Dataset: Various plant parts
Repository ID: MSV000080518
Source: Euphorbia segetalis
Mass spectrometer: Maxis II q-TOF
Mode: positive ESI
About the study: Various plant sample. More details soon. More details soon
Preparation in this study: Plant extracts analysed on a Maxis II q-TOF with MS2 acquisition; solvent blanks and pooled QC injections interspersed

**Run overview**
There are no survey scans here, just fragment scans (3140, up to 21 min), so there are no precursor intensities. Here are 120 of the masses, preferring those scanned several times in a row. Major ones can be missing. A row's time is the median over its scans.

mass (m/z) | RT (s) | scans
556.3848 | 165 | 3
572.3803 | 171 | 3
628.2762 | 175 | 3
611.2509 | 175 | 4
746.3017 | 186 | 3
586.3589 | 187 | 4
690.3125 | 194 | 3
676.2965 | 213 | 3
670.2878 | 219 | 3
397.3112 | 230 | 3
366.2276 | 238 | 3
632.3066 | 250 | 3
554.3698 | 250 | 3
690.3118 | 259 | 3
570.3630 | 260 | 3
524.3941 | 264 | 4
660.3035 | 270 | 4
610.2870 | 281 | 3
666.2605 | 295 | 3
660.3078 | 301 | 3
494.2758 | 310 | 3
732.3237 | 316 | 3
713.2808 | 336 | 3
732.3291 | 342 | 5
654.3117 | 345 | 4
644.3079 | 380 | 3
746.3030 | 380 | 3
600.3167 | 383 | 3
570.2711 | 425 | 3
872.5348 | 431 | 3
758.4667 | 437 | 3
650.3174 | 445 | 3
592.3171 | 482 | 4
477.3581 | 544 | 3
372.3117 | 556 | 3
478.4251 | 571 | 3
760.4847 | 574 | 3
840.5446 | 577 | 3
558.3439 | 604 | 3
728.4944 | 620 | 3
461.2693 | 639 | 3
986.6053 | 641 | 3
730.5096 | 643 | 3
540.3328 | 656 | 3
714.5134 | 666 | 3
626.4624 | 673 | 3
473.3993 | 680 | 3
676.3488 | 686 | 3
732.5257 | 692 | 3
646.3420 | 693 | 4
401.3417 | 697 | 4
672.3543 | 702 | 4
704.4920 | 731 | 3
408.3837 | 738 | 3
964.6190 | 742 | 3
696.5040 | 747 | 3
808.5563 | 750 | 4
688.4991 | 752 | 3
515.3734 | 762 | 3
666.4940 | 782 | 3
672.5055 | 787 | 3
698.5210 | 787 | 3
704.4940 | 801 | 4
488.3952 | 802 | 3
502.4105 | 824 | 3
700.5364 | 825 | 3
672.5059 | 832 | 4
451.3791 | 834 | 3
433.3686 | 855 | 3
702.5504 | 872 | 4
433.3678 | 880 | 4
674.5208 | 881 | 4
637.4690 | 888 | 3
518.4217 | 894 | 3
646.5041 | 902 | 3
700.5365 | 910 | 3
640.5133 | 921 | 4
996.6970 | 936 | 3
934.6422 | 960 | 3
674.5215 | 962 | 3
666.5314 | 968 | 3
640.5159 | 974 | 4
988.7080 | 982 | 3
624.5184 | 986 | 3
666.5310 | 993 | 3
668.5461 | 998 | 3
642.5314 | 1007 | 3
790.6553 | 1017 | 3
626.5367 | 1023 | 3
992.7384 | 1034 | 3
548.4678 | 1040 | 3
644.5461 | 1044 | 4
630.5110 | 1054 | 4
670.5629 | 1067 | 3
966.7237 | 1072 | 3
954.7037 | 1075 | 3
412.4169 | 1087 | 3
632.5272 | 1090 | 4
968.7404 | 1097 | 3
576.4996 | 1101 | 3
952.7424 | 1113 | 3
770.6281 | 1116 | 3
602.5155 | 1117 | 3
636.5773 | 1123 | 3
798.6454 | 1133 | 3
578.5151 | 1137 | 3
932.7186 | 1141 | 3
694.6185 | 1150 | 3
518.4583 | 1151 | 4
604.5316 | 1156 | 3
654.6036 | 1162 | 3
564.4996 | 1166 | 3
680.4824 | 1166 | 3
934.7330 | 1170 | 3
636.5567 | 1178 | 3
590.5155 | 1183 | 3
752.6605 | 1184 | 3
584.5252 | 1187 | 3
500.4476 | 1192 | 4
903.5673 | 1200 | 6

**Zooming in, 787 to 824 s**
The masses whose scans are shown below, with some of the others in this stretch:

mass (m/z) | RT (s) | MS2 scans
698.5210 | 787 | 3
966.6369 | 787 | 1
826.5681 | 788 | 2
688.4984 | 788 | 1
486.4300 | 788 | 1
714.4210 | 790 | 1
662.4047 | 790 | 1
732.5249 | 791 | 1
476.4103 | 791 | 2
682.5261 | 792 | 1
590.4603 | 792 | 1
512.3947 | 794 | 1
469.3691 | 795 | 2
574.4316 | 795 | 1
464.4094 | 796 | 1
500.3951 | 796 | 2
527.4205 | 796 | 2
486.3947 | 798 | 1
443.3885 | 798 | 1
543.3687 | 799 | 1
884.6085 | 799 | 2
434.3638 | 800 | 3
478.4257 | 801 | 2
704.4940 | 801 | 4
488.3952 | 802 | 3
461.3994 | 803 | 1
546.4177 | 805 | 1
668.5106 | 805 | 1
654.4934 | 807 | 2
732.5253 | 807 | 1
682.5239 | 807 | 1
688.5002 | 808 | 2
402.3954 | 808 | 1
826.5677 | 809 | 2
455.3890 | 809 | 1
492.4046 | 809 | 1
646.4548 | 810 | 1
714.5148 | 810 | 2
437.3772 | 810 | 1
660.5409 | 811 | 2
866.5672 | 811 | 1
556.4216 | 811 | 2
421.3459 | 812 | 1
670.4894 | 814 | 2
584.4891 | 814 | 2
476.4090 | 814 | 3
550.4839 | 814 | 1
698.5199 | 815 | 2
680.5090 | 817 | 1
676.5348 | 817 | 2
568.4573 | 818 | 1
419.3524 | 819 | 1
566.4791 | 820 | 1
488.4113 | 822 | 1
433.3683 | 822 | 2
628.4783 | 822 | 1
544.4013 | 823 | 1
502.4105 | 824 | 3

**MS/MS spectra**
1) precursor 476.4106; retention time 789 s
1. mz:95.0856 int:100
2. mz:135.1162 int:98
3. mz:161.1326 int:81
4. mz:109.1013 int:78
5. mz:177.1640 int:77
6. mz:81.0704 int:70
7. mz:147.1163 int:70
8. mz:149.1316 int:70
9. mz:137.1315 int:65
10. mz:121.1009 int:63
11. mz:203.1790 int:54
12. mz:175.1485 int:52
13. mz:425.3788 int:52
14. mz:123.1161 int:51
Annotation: Likely formula C30H50O3 ([M+NH4]+, ion C30H54NO3+). Estimated probability 0.95.
Annotated peaks: 203.1790 = C15H23+; 177.1640 = C13H21+; 175.1485 = C13H19+; 161.1326 = C12H17+; 149.1316 = C11H17+; 147.1163 = C11H15+; 137.1315 = C10H17+; 135.1162 = C10H15+; 123.1161 = C9H15+; 109.1013 = C8H13+; 95.0856 = C7H11+; 81.0704 = C6H9+

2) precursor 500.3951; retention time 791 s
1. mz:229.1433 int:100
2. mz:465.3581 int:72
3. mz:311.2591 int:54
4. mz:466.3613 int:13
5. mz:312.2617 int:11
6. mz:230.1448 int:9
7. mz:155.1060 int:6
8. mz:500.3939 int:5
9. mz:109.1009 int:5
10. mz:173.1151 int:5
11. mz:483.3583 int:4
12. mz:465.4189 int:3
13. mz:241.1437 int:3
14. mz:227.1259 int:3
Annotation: Likely formula C28H50O6 ([M+NH4]+, ion C28H54NO6+). A better scan would help confirm this. Estimated probability 0.87.
Annotated peaks: 500.3939 = precursor; 465.3581 = C28H49O5+; 229.1433 = C12H21O4+; 155.1060 = C9H15O2+; 109.1009 = C8H13+

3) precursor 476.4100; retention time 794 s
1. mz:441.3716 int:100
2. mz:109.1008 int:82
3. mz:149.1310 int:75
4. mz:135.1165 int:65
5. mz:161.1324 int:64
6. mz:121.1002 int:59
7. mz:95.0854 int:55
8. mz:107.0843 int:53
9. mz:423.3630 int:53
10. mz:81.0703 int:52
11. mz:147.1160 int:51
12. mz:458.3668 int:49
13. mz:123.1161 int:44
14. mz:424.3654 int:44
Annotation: Likely formula C30H50O3 ([M+NH4]+, ion C30H54NO3+). Estimated probability 0.94.
Annotated peaks: 441.3716 = C30H49O2+; 423.3630 = C30H47O+; 161.1324 = C12H17+; 147.1160 = C11H15+; 135.1165 = C10H15+; 123.1161 = C9H15+; 109.1008 = C8H13+; 107.0843 = C8H11+; 95.0854 = C7H11+; 81.0703 = C6H9+

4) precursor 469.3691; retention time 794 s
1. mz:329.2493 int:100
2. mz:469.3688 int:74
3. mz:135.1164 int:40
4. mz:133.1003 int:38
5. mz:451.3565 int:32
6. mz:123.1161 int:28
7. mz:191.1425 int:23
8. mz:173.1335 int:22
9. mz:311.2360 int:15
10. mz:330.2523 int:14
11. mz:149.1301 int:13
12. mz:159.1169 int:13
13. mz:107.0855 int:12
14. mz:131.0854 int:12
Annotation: Composition C31H49O3+; not identified further. Estimated probability 1.00.
Annotated peaks: 469.3688 = precursor; 451.3565 = C31H47O2+; 311.2360 = C22H31O+; 191.1425 = C13H19O+; 159.1169 = C12H15+; 135.1164 = C10H15+; 131.0854 = C10H11+; 123.1161 = C9H15+; 107.0855 = C8H11+

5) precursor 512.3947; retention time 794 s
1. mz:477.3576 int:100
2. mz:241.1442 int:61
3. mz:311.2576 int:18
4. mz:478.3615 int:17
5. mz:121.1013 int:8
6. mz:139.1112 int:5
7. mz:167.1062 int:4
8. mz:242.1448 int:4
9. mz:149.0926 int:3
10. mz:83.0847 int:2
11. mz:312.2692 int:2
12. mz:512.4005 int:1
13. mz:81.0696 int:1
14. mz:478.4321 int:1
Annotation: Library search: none. Formula: undetermined. Precursor loses H2O + NH3 to 477.3576.

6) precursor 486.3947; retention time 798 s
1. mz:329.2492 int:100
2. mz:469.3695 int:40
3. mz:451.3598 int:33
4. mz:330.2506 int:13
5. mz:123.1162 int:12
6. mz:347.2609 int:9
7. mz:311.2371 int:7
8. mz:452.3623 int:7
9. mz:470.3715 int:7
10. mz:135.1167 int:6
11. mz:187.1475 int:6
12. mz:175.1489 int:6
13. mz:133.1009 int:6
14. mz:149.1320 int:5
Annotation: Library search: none. Formula: undetermined. By mass alone: 149.1320 C11H17+, 135.1167 C10H15+, 123.1162 C9H15+.

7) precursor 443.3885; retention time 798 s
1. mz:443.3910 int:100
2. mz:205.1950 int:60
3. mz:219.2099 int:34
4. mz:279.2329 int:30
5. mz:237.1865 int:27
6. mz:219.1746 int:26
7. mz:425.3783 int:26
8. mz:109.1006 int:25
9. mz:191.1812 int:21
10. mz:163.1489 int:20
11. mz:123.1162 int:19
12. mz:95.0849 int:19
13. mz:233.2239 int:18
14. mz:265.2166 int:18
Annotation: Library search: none. Formula: undetermined. By mass alone: 123.1162 C9H15+, 109.1006 C8H13+, 95.0849 C7H11+.

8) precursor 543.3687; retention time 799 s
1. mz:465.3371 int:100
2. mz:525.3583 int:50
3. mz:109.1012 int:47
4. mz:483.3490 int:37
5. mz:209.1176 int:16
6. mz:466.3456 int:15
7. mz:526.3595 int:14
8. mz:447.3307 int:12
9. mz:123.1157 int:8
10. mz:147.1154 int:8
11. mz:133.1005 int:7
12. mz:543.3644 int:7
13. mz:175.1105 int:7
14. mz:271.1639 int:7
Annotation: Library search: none. Formula: undetermined. By mass alone: 109.1012 C8H13+.

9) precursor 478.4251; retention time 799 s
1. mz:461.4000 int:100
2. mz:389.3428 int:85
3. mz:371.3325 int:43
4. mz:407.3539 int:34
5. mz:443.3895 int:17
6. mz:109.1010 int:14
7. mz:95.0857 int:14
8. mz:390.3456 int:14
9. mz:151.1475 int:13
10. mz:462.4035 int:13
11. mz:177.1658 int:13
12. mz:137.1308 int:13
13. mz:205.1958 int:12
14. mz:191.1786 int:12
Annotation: Likely formula C30H52O3 ([M+NH4]+, ion C30H56NO3+).

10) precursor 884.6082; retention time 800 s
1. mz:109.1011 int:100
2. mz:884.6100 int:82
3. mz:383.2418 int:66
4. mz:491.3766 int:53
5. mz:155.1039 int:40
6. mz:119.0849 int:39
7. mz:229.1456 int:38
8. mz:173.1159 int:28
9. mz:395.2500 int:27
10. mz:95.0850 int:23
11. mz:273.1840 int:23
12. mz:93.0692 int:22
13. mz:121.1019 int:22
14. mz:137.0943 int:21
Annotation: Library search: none. Formula: undetermined. By mass alone: 119.0849 C9H11+, 109.1011 C8H13+, 95.0850 C7H11+, 93.0692 C7H9+.

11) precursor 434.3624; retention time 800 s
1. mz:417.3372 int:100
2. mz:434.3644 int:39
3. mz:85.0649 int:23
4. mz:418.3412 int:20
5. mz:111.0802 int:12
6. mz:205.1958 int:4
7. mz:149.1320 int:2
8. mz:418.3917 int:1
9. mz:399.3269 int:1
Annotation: Ion formula probably C27H48NO3+. Estimated probability 0.55.
Annotated peaks: 434.3644 = precursor; 417.3372 = C27H45O3+; 111.0802 = C7H11O+; 85.0649 = C5H9O+

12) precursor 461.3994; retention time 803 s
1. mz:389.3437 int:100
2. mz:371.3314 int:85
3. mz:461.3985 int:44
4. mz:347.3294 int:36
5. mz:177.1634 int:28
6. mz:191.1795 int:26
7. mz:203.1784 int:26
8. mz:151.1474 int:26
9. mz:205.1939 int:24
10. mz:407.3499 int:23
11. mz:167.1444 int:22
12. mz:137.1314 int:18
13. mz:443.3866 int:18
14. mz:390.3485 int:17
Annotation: Comes out with scan 9, and together they fit one molecule, C30H52O3, as [M+NH4]+ there and [M+H]+ here. So this ion is probably C30H53O3+.
Annotated peaks: 461.3985 = precursor; 443.3866 = C30H51O2+; 407.3499 = C26H47O3+; 371.3314 = C26H43O+; 347.3294 = C24H43O+; 205.1939 = C15H25+; 203.1784 = C15H23+; 191.1795 = C14H23+; 177.1634 = C13H21+; 151.1474 = C11H19+; 137.1314 = C10H17+

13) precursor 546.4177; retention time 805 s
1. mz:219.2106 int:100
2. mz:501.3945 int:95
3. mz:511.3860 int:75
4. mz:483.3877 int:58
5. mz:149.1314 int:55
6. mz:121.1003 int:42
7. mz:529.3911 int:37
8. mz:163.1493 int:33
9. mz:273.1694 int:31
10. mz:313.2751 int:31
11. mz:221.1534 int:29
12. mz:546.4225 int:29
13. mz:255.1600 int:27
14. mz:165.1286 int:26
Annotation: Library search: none. Formula: undetermined. Precursor loses NH3 to 529.3911, CH3NO to 501.3945. By mass alone: 149.1314 C11H17+.

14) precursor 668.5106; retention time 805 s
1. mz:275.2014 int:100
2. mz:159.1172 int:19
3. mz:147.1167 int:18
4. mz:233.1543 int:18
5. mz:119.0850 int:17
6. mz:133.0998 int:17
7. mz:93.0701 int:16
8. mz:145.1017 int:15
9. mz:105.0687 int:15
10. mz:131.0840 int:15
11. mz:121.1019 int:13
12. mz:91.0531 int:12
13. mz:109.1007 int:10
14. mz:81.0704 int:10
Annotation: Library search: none. Formula: undetermined. By mass alone: 159.1172 C12H15+, 147.1167 C11H15+, 119.0850 C9H11+, 109.1007 C8H13+, 93.0701 C7H9+, 81.0704 C6H9+.

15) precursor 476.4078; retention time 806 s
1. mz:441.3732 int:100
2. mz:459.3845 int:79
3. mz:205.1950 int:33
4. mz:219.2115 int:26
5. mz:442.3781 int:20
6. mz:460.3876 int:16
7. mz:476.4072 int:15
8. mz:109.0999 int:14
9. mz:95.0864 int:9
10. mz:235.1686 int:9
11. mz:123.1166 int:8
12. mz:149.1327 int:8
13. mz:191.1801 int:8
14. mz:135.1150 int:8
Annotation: Likely formula C30H50O3 ([M+NH4]+, ion C30H54NO3+).

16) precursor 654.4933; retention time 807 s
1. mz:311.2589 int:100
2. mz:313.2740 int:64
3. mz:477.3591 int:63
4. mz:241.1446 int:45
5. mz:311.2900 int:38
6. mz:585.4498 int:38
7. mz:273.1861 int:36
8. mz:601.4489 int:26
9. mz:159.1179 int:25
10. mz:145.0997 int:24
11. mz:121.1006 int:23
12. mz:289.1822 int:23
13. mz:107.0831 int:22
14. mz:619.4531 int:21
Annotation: Ion formula probably C37H68NO8+. A better scan would help confirm this. Estimated probability 0.57.
Annotated peaks: 619.4531 = C37H63O7+; 313.2740 = C19H37O3+; 311.2589 = C22H33N+•; 289.1822 = C21H23N+•; 241.1446 = C16H19NO+•

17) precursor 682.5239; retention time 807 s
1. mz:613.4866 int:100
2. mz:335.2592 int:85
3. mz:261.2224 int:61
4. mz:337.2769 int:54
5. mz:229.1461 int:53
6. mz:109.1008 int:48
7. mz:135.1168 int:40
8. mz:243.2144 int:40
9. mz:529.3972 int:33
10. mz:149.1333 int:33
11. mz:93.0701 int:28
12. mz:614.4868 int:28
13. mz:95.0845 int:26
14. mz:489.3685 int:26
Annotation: Composition C37H73NNaO8+; not identified further. Another ion of the same compound would help confirm this. Estimated probability 0.94.
Annotated peaks: 337.2769 = C24H35N+•; 335.2592 = C24H33N+•; 229.1461 = C15H19NO+•; 135.1168 = C10H15+; 109.1008 = C8H13+; 95.0845 = C7H11+; 93.0701 = C7H9+

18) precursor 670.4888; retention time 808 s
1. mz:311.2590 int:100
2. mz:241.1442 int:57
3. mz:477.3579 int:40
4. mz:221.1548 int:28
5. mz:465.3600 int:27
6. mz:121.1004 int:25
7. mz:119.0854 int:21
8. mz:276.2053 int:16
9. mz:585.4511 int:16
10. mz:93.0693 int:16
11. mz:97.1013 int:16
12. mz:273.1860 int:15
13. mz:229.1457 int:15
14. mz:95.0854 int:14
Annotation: Ion formula probably C37H68NO9+. Estimated probability 0.72.
Annotated peaks: 477.3579 = C29H49O5+; 311.2590 = C22H33N+•; 229.1457 = C15H19NO+•; 119.0854 = C9H11+; 97.1013 = C7H13+; 95.0854 = C7H11+; 93.0693 = C7H9+

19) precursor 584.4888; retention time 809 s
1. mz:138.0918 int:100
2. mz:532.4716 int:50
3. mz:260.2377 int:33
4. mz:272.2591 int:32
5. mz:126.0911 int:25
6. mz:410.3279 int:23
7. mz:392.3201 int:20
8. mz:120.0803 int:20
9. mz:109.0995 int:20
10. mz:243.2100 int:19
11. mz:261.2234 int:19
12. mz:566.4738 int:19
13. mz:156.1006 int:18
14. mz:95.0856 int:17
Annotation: Likely formula C34H65NO6 ([M+H]+, ion C34H66NO6+). Estimated probability 0.89.
Annotated peaks: 566.4738 = C34H64NO5+; 260.2377 = C18H30N+; 243.2100 = C18H27+; 156.1006 = C8H14NO2+; 138.0918 = C8H12NO+; 126.0911 = C7H12NO+; 120.0803 = C8H10N+; 95.0856 = C7H11+

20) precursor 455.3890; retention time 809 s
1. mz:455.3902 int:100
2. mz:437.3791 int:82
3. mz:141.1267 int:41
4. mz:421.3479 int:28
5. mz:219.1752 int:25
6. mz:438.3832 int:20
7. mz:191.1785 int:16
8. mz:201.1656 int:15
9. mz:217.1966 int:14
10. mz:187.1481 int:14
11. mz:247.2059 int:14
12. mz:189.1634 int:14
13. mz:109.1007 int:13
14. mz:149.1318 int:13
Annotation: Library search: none. Formula: undetermined. By mass alone: 149.1318 C11H17+, 109.1007 C8H13+.

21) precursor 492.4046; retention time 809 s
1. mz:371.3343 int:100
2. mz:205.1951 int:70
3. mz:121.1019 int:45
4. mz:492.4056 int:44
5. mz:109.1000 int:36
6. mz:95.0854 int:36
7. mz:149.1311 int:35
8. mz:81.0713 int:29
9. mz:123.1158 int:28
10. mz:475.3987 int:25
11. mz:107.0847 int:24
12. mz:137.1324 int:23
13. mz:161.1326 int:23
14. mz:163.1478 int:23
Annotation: Ion formula probably C30H54NO4+.

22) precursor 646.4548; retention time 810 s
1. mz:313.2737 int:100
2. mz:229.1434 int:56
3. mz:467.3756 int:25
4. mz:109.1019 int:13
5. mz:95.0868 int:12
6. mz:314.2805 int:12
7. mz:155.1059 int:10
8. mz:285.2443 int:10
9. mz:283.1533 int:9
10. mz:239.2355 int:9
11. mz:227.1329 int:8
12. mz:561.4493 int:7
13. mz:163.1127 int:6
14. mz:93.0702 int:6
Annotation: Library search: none. Formula: undetermined. By mass alone: 93.0702 C7H9+.

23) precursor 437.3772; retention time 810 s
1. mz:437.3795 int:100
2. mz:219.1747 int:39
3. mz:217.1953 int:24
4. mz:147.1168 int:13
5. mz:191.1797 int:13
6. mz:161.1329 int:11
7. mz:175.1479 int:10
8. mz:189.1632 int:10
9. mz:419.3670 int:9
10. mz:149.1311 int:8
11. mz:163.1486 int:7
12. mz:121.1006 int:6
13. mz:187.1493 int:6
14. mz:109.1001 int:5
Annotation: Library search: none. Tentative formulas, best first: C31H49O+, score 0.92. Assuming C31H49O+: fragments: 419.3670 C31H47+, 219.1747 C15H23O+, 217.1953 C16H25+, 191.1797 C14H23+, 189.1632 C14H21+, 175.1479 C13H19+, 163.1486 C12H19+, 161.1329 C12H17+, 149.1311 C11H17+, 147.1168 C11H15+, 109.1001 C8H13+.

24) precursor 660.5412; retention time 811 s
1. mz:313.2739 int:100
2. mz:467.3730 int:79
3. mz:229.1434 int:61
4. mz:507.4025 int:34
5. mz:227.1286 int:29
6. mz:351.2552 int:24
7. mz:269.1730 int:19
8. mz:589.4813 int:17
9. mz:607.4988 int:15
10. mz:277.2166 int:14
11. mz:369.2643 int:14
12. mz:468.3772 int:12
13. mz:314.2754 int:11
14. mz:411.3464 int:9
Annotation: Composition C37H74NO8+; not identified further. Estimated probability 0.99.
Annotated peaks: 589.4813 = C37H65O5+; 411.3464 = C25H47O4+; 351.2552 = C24H33NO+•; 313.2739 = C19H37O3+; 277.2166 = C18H29O2+; 269.1730 = C15H25O4+; 229.1434 = C12H21O4+

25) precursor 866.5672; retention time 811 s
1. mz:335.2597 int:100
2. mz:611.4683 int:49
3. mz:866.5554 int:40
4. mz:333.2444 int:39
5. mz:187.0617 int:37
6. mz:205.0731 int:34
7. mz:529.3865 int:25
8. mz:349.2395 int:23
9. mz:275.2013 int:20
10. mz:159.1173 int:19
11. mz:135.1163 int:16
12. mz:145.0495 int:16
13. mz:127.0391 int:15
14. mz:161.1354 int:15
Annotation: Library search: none. Formula: undetermined. By mass alone: 135.1163 C10H15+, 127.0391 C6H7O3+.

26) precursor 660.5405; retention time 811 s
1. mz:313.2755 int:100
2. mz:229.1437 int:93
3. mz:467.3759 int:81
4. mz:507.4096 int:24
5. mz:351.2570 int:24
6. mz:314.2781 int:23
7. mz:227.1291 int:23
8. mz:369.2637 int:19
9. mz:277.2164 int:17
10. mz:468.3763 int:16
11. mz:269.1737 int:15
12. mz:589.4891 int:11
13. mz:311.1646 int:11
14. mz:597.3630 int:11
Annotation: Composition C37H74NO8+; not identified further. Estimated probability 0.99.
Annotated peaks: 313.2755 = C22H35N+•; 277.2164 = C18H29O2+; 269.1737 = C15H25O4+; 229.1437 = C12H21O4+; 227.1291 = C15H17NO+•

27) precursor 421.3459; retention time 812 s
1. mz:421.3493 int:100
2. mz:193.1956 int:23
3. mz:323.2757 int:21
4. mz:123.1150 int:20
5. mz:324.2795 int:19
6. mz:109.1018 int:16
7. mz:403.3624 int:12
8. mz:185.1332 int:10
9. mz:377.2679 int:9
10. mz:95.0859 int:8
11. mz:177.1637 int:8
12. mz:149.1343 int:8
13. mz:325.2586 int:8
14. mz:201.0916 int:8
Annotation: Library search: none. Formula: undetermined. By mass alone: 95.0859 C7H11+.

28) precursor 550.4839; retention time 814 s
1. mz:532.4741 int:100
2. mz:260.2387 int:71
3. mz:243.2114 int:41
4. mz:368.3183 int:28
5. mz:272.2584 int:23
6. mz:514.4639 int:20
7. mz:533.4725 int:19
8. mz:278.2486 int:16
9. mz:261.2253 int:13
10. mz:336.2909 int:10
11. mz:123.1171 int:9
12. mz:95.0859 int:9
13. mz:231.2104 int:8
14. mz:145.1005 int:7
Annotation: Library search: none. Formula: undetermined. By mass alone: 145.1005 C11H13+, 123.1171 C9H15+, 95.0859 C7H11+.

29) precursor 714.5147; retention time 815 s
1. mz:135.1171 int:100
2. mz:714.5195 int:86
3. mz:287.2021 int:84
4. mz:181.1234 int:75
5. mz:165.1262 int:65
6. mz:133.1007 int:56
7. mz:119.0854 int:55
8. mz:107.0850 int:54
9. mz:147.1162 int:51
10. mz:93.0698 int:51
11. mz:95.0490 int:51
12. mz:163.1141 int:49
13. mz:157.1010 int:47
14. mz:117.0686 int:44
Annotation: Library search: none. Formula: undetermined. By mass alone: 157.1010 C12H13+, 147.1162 C11H15+, 135.1171 C10H15+, 119.0854 C9H11+, 107.0850 C8H11+, 95.0490 C6H7O+, 93.0698 C7H9+.

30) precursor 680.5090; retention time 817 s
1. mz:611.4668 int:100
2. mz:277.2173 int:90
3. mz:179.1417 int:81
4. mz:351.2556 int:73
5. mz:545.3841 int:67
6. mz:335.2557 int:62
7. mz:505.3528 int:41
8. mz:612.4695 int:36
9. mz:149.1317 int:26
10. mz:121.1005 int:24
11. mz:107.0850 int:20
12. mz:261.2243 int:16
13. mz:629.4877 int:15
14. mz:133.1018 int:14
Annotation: Ion formula probably C39H70NO8+. Estimated probability 0.63.
Annotated peaks: 505.3528 = C30H49O6+; 351.2556 = C24H33NO+•; 335.2557 = C21H35O3+; 179.1417 = C12H19O+; 149.1317 = C11H17+; 107.0850 = C8H11+

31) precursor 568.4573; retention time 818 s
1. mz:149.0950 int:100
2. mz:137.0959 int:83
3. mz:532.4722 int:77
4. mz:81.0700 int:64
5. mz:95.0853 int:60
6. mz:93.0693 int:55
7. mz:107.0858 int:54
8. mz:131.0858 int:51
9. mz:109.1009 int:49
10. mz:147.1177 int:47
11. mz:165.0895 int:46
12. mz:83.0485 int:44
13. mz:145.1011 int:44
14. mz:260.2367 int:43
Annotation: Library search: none. Formula: undetermined. By mass alone: 145.1011 C11H13+, 137.0959 C9H13O+, 131.0858 C10H11+, 109.1009 C8H13+, 107.0858 C8H11+, 95.0853 C7H11+, 93.0693 C7H9+, 81.0700 C6H9+.

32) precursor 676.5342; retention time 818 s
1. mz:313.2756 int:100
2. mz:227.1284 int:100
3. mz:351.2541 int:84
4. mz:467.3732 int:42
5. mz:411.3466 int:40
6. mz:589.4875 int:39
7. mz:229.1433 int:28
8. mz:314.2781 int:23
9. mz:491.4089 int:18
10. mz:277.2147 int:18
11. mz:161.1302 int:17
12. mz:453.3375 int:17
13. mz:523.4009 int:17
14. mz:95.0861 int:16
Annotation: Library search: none. Formula: undetermined.

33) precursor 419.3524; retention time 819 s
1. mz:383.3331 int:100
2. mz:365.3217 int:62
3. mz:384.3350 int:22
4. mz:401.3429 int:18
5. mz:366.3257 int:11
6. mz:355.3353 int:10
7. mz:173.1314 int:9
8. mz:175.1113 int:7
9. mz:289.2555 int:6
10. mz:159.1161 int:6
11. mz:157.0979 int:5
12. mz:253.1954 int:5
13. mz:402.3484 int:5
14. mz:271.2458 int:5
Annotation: Composition C27H47O3+; not identified further. Another ion of the same compound would help confirm this.

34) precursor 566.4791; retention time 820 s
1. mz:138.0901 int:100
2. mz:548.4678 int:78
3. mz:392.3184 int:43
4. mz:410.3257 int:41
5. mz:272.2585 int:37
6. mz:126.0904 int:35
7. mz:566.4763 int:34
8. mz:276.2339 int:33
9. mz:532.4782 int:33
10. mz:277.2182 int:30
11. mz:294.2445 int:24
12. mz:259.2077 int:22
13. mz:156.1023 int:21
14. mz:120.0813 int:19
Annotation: Ion formula probably C34H64NO5+. Another ion of the same compound would help confirm this. Estimated probability 0.79.
Annotated peaks: 566.4763 = precursor; 548.4678 = C34H62NO4+; 410.3257 = C24H44NO4+; 272.2585 = C16H34NO2+; 156.1023 = C8H14NO2+; 138.0901 = C8H12NO+; 126.0904 = C7H12NO+; 120.0813 = C8H10N+

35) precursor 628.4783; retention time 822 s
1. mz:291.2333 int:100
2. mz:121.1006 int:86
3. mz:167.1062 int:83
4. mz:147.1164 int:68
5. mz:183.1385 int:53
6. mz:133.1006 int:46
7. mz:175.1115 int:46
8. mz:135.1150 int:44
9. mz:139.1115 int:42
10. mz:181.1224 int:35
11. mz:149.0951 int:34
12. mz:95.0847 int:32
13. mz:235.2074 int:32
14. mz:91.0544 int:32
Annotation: Ion formula probably C35H66NO8+. A better scan would help confirm this. Estimated probability 0.72.
Annotated peaks: 183.1385 = C11H19O2+; 181.1224 = C11H17O2+; 175.1115 = C12H15O+; 167.1062 = C10H15O2+; 149.0951 = C10H13O+; 147.1164 = C11H15+; 139.1115 = C9H15O+; 95.0847 = C7H11+; 91.0544 = C7H7+

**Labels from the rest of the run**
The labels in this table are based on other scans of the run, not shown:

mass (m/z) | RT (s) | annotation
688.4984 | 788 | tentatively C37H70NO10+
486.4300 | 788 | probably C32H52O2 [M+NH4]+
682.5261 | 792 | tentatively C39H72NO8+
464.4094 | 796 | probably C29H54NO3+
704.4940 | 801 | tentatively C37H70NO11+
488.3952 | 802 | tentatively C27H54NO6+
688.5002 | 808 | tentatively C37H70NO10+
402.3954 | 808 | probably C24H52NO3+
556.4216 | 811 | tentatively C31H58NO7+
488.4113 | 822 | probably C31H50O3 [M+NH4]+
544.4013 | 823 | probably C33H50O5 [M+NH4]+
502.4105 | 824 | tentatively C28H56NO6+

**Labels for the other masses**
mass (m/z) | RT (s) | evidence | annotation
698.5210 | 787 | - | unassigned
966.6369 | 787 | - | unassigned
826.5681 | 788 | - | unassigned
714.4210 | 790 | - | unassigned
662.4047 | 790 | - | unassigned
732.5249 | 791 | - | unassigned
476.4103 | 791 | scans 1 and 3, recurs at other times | probably C30H50O3 [M+NH4]+ (perhaps background, or a peak's tail)
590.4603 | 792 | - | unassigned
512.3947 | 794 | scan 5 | unassigned
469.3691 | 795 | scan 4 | C31H49O3+
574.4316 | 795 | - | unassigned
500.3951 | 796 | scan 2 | probably C28H50O6 [M+NH4]+
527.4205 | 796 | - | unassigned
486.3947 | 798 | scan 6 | unassigned
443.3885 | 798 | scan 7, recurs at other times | unassigned (perhaps background, or a peak's tail)
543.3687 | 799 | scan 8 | unassigned
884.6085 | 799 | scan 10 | unassigned
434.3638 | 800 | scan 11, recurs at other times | tentatively C27H48NO3+ (perhaps background, or a peak's tail)
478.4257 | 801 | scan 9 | probably C30H52O3 [M+NH4]+
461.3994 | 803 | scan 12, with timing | probably [M+H]+ of the molecule that gives 478.4257 (C30H52O3)
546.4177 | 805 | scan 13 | unassigned
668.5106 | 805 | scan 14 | unassigned
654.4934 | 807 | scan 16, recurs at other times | tentatively C37H68NO8+ (perhaps background, or a peak's tail)
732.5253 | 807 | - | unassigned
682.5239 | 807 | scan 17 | probably C37H73NNaO8+
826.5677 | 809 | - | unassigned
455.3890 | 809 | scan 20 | unassigned
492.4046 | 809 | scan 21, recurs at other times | tentatively C30H54NO4+ (perhaps background, or a peak's tail)
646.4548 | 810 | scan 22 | unassigned
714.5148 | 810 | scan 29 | unassigned
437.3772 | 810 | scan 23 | unassigned
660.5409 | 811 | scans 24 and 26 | C37H74NO8+
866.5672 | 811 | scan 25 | unassigned
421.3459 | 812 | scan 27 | unassigned
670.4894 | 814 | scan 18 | tentatively C37H68NO9+
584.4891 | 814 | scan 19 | probably C34H65NO6 [M+H]+
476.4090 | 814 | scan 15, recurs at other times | probably C30H50O3 [M+NH4]+ (perhaps background, or a peak's tail)
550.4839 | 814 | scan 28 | unassigned
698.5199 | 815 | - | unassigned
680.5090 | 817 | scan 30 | tentatively C39H70NO8+
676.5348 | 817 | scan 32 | unassigned
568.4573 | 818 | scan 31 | unassigned
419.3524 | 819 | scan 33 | probably C27H47O3+
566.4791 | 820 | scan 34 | tentatively C34H64NO5+
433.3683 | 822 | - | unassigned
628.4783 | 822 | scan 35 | tentatively C35H66NO8+

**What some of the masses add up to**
- At 801 s, 2 masses probably come from one molecule, C30H52O3: 478.4257 [M+NH4]+ and 461.3994 [M+H]+.